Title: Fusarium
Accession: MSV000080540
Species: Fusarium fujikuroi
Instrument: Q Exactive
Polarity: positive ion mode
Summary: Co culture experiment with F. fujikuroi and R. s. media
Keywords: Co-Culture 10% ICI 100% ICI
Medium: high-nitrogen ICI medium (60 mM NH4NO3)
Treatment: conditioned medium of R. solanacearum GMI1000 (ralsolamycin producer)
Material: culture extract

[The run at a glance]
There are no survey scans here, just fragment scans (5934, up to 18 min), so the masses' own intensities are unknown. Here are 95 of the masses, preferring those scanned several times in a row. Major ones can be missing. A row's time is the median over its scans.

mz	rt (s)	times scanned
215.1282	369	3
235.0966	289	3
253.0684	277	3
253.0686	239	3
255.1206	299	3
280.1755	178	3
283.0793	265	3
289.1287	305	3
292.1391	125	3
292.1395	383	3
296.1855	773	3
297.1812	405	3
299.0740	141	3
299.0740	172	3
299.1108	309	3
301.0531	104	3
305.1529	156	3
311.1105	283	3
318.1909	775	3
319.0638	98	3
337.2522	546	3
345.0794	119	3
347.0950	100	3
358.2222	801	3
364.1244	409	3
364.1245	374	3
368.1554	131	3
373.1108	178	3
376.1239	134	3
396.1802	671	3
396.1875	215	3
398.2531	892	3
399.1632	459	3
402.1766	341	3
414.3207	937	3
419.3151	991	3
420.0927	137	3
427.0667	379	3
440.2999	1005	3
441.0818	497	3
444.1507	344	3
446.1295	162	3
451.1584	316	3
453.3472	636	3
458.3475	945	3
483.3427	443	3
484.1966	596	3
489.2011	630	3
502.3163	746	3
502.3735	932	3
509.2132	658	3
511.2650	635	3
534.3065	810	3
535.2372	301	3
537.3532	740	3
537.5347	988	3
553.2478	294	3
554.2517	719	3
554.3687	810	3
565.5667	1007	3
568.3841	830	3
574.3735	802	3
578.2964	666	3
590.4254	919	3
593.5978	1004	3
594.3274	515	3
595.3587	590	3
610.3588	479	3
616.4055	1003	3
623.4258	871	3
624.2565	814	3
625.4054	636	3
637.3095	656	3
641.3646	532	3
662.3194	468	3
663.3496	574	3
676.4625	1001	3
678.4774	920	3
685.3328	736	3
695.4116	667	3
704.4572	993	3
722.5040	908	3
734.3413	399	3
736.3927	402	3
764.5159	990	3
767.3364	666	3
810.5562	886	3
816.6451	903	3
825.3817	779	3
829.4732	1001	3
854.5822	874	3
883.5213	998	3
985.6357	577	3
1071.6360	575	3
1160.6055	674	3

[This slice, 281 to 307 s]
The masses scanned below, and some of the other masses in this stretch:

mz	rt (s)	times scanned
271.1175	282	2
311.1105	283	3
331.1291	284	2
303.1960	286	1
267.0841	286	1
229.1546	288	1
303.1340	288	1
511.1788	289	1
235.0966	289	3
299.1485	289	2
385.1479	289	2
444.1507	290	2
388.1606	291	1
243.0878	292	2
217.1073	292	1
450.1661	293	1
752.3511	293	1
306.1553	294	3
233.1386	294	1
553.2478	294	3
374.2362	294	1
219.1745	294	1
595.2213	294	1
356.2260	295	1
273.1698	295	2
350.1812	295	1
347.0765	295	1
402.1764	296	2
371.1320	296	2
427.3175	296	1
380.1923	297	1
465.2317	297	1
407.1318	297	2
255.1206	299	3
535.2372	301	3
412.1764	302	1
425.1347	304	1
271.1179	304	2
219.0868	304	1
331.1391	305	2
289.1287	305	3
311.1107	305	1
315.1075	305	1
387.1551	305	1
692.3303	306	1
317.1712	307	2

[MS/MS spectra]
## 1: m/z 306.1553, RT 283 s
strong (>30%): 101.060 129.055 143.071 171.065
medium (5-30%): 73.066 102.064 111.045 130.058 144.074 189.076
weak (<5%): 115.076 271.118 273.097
Best ion formula, uncertain: C13H24NO7+.
Peak assignments: 189.076: C8H13O5+ (C5H11NO2 lost); 171.065: C8H11O4+ (C5H13NO3 lost); 129.055: C6H9O3+ (C7H15NO4 lost); 111.045: C6H7O2+ (C7H17NO5 lost); 101.060: C5H9O2+; 73.066: C4H9O+

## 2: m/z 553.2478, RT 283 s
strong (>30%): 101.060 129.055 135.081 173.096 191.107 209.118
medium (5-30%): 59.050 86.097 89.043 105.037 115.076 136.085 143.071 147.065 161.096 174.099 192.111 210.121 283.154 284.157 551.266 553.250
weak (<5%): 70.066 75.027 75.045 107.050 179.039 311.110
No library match. No confident formula. By mass alone: 135.081 C9H11O+, 129.055 C6H9O3+, 115.076 C6H11O2+, 101.060 C5H9O2+, 86.097 C5H12N+.

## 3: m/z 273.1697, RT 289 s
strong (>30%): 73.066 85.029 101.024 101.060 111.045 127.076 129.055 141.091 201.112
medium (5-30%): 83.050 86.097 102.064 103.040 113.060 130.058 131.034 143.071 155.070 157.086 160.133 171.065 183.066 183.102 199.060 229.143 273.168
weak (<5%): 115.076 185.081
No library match. No confident formula. By mass alone: 141.091 C8H13O2+, 129.055 C6H9O3+, 127.076 C7H11O2+, 113.060 C6H9O2+, 111.045 C6H7O2+, 103.040 C4H7O3+, 101.060 C5H9O2+, 101.024 C4H5O3+, 86.097 C5H12N+, 85.029 C4H5O2+, 83.050 C5H7O+.

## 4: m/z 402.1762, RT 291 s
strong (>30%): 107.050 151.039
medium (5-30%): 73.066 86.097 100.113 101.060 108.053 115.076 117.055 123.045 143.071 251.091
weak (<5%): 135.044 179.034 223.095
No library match. Ranked ion formulas (unconfirmed): C18H28NO9+ 0.75. Under C18H28NO9+: fragments: 251.091 C13H15O5+, 151.039 C8H7O3+, 123.045 C7H7O2+, 117.055 C5H9O3+, 115.076 C6H11O2+, 107.050 C7H7O+, 101.060 C5H9O2+, 73.066 C4H9O+.

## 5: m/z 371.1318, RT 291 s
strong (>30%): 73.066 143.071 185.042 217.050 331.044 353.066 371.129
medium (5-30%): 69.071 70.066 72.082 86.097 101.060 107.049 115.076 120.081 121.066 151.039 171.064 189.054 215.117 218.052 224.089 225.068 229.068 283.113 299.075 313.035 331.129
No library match. No confident formula. By mass alone: 121.066 C8H9O+, 120.081 C8H10N+, 115.076 C6H11O2+, 107.049 C7H7O+, 101.060 C5H9O2+, 86.097 C5H12N+, 72.082 C4H10N+, 69.071 C5H9+.

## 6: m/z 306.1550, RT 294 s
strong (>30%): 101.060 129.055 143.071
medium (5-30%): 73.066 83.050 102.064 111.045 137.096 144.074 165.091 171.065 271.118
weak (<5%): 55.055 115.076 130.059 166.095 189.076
Best ion formula, uncertain: C13H24NO7+.
Peak assignments: 271.118: C13H19O6+ (H2O + NH3 lost); 189.076: C8H13O5+ (C5H11NO2 lost); 171.065: C8H11O4+ (C5H13NO3 lost); 165.091: C10H13O2+; 137.096: C9H13O+ (C4H11NO6 lost); 129.055: C6H9O3+ (C7H15NO4 lost); 115.076: C6H11O2+ (C7H13NO5 lost); 111.045: C6H7O2+ (C7H17NO5 lost); 101.060: C5H9O2+; 83.050: C5H7O+; 73.066: C4H9O+

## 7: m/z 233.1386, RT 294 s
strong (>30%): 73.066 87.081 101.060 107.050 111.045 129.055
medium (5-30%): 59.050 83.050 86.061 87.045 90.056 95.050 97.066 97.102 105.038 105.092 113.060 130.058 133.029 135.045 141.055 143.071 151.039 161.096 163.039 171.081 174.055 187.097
Likely formula C11H20O5 ([M+H]+, ion C11H21O5+).
Candidates for C11H20O5 [M+H]+, with the chance of each: 6-(5-hydroxypentoxy)-6-oxohexanoic acid, O=C(O)CCCCC(=O)OCCCCCO: 0.24; neopentyl glycol adipate, CC(C)(CO)COC(=O)CCCCC(=O)O: 0.07; something else: 0.69
Peak assignments: 187.097: C9H15O4+ (C2H6O lost); 161.096: C11H13O+; 135.045: C8H7O2+; 129.055: C6H9O3+ (C5H12O2 lost); 113.060: C6H9O2+ (C5H12O3 lost); 111.045: C6H7O2+; 107.050: C7H7O+; 105.092: C5H13O2+ (C6H8O3 lost); 101.060: C5H9O2+ (C6H12O3 lost); 97.102: C7H13+ (C4H8O5 lost); 97.066: C6H9O+ (C5H12O4 lost); 95.050: C6H7O+; 87.081: C5H11O+ (C6H10O4 lost); 87.045: C4H7O2+ (C7H14O3 lost); 83.050: C5H7O+ (C6H14O4 lost); 73.066: C4H9O+ (C7H12O4 lost); 59.050: C3H7O+ (C8H14O4 lost)

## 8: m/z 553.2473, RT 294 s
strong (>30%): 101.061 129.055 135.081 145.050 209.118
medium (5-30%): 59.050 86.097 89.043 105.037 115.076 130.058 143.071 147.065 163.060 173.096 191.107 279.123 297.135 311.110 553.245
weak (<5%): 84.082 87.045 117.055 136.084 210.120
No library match. No confident formula. By mass alone: 135.081 C9H11O+, 129.055 C6H9O3+, 115.076 C6H11O2+, 101.061 C5H9O2+, 86.097 C5H12N+.

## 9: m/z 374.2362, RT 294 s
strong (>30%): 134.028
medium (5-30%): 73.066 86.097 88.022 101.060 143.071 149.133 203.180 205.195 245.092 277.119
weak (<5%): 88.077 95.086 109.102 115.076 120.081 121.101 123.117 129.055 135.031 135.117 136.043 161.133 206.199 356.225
Best ion formula, uncertain: C19H36NO4S+.
Peak assignments: 205.195: C15H25+ (C4H11NO4S lost); 203.180: C15H23+; 161.133: C12H17+; 149.133: C11H17+; 135.117: C10H15+; 134.028: C4H8NO2S+; 115.076: C6H11O2+; 109.102: C8H13+; 101.060: C5H9O2+; 88.077: C4H10NO+; 88.022: C3H6NS+; 86.097: C5H12N+; 73.066: C4H9O+

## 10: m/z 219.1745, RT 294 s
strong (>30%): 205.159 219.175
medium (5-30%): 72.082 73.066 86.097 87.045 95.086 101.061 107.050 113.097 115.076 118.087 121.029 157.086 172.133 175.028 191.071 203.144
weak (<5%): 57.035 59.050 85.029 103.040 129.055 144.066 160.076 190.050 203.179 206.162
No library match. No confident formula. By mass alone: 113.097 C7H13O+, 107.050 C7H7O+, 95.086 C7H11+.

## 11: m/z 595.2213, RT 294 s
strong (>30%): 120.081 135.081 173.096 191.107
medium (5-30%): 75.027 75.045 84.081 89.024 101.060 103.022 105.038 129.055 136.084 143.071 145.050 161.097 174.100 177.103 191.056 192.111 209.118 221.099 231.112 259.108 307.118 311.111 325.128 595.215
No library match. No confident formula. By mass alone: 145.050 C6H9O4+, 135.081 C9H11O+, 129.055 C6H9O3+, 120.081 C8H10N+, 101.060 C5H9O2+, 89.024 C3H5O3+, 84.081 C5H10N+, 75.045 C3H7O2+.

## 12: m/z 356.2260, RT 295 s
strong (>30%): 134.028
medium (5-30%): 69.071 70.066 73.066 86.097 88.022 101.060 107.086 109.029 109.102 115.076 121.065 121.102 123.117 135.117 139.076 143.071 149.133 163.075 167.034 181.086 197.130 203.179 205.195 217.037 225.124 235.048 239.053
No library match. Ranked ion formulas (unconfirmed): C19H34NO3S+ 0.21. By mass alone: 149.133 C11H17+, 135.117 C10H15+, 123.117 C9H15+, 121.102 C9H13+, 121.065 C8H9O+, 115.076 C6H11O2+, 109.102 C8H13+, 109.029 C6H5O2+, 107.086 C8H11+, 101.060 C5H9O2+, 86.097 C5H12N+.

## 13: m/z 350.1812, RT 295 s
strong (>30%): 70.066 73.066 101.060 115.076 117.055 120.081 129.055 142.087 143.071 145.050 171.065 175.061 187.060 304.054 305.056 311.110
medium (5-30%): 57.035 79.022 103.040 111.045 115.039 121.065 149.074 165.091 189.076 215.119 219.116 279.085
Best ion formula, uncertain: C15H28NO8+.
Peak assignments: 189.076: C8H13O5+ (C7H15NO3 lost); 187.060: C8H11O5+ (C7H17NO3 lost); 175.061: C7H11O5+ (C8H17NO3 lost); 171.065: C8H11O4+ (C7H17NO4 lost); 165.091: C10H13O2+; 145.050: C6H9O4+; 129.055: C6H9O3+; 121.065: C8H9O+; 117.055: C5H9O3+; 115.076: C6H11O2+; 115.039: C5H7O3+; 111.045: C6H7O2+; 103.040: C4H7O3+; 101.060: C5H9O2+; 73.066: C4H9O+; 57.035: C3H5O+

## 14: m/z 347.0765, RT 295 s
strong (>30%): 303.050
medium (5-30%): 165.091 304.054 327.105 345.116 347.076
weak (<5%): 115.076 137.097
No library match. Ranked ion formulas (unconfirmed): C17H15O8+ 0.93.

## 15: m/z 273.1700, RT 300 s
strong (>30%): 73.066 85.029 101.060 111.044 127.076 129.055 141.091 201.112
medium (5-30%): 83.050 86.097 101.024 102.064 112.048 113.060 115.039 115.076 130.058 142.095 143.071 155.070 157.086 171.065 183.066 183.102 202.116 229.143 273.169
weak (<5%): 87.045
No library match. Ranked ion formulas (unconfirmed): C14H25O5+ 0.60. Top candidate: [M+H]+ of C14H24O5. Under C14H25O5+: fragment formulas: 229.143 C12H21O4+, 201.112 C10H17O4+, 183.102 C10H15O3+, 171.065 C8H11O4+, 157.086 C8H13O3+, 155.070 C8H11O3+, 141.091 C8H13O2+, 129.055 C6H9O3+, 127.076 C7H11O2+, 115.076 C6H11O2+, 115.039 C5H7O3+, 113.060 C6H9O2+, 111.044 C6H7O2+, 101.060 C5H9O2+, 101.024 C4H5O3+, 87.045 C4H7O2+, 85.029 C4H5O2+, 83.050 C5H7O+, 73.066 C4H9O+.

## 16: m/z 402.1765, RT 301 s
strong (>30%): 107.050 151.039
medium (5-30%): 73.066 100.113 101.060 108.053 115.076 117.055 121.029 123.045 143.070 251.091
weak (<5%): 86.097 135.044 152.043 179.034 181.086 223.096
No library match. Ranked ion formulas (unconfirmed): C18H28NO9+ 0.34. By mass alone: 123.045 C7H7O2+, 117.055 C5H9O3+, 115.076 C6H11O2+, 107.050 C7H7O+, 101.060 C5H9O2+, 100.113 C6H14N+.

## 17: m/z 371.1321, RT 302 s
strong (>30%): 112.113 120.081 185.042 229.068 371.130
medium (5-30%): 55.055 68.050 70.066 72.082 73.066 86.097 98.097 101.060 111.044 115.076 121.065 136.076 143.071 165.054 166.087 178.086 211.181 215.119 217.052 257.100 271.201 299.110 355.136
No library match. No confident formula. By mass alone: 121.065 C8H9O+, 120.081 C8H10N+, 115.076 C6H11O2+, 112.113 C7H14N+, 111.044 C6H7O2+, 101.060 C5H9O2+, 98.097 C6H12N+, 86.097 C5H12N+, 72.082 C4H10N+.

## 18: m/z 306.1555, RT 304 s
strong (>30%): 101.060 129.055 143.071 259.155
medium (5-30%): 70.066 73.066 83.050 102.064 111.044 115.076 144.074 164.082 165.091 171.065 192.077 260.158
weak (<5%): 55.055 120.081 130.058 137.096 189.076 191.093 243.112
Best ion formula, uncertain: C13H24NO7+.
Peak assignments: 189.076: C8H13O5+ (C5H11NO2 lost); 171.065: C8H11O4+ (C5H13NO3 lost); 165.091: C10H13O2+; 129.055: C6H9O3+ (C7H15NO4 lost); 115.076: C6H11O2+ (C7H13NO5 lost); 111.044: C6H7O2+ (C7H17NO5 lost); 101.060: C5H9O2+; 83.050: C5H7O+; 73.066: C4H9O+

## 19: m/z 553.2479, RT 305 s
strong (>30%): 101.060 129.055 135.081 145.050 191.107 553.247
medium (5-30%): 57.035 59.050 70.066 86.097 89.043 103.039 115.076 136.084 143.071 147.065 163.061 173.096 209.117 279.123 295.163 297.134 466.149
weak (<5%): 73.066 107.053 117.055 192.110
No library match. No confident formula. By mass alone: 135.081 C9H11O+, 129.055 C6H9O3+, 115.076 C6H11O2+, 103.039 C4H7O3+, 101.060 C5H9O2+, 86.097 C5H12N+, 70.066 C4H8N+.

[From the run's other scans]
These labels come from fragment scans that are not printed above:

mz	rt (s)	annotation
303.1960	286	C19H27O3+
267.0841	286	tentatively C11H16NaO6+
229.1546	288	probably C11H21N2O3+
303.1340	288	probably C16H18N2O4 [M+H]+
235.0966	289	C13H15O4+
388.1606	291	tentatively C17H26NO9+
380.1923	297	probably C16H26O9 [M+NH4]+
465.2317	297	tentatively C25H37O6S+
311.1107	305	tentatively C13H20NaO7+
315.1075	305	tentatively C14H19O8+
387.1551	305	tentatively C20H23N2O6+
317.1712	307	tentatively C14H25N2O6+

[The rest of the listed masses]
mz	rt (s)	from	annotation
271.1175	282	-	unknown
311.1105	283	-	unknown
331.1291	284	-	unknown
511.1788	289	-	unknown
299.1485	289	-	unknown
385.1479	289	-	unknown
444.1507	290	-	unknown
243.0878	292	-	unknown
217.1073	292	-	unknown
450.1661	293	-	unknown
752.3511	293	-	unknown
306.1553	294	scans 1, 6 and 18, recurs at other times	tentatively C13H24NO7+ (perhaps background, or a peak's tail)
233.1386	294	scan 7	probably C11H20O5 [M+H]+
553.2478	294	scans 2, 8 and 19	unknown
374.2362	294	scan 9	tentatively C19H36NO4S+
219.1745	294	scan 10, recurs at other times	unknown (perhaps background, or a peak's tail)
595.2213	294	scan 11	unknown
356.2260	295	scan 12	unknown
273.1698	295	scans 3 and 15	unknown
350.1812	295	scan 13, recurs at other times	tentatively C15H28NO8+ (perhaps background, or a peak's tail)
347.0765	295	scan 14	unknown
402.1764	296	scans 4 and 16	unknown
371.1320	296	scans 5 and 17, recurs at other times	unknown (perhaps background, or a peak's tail)
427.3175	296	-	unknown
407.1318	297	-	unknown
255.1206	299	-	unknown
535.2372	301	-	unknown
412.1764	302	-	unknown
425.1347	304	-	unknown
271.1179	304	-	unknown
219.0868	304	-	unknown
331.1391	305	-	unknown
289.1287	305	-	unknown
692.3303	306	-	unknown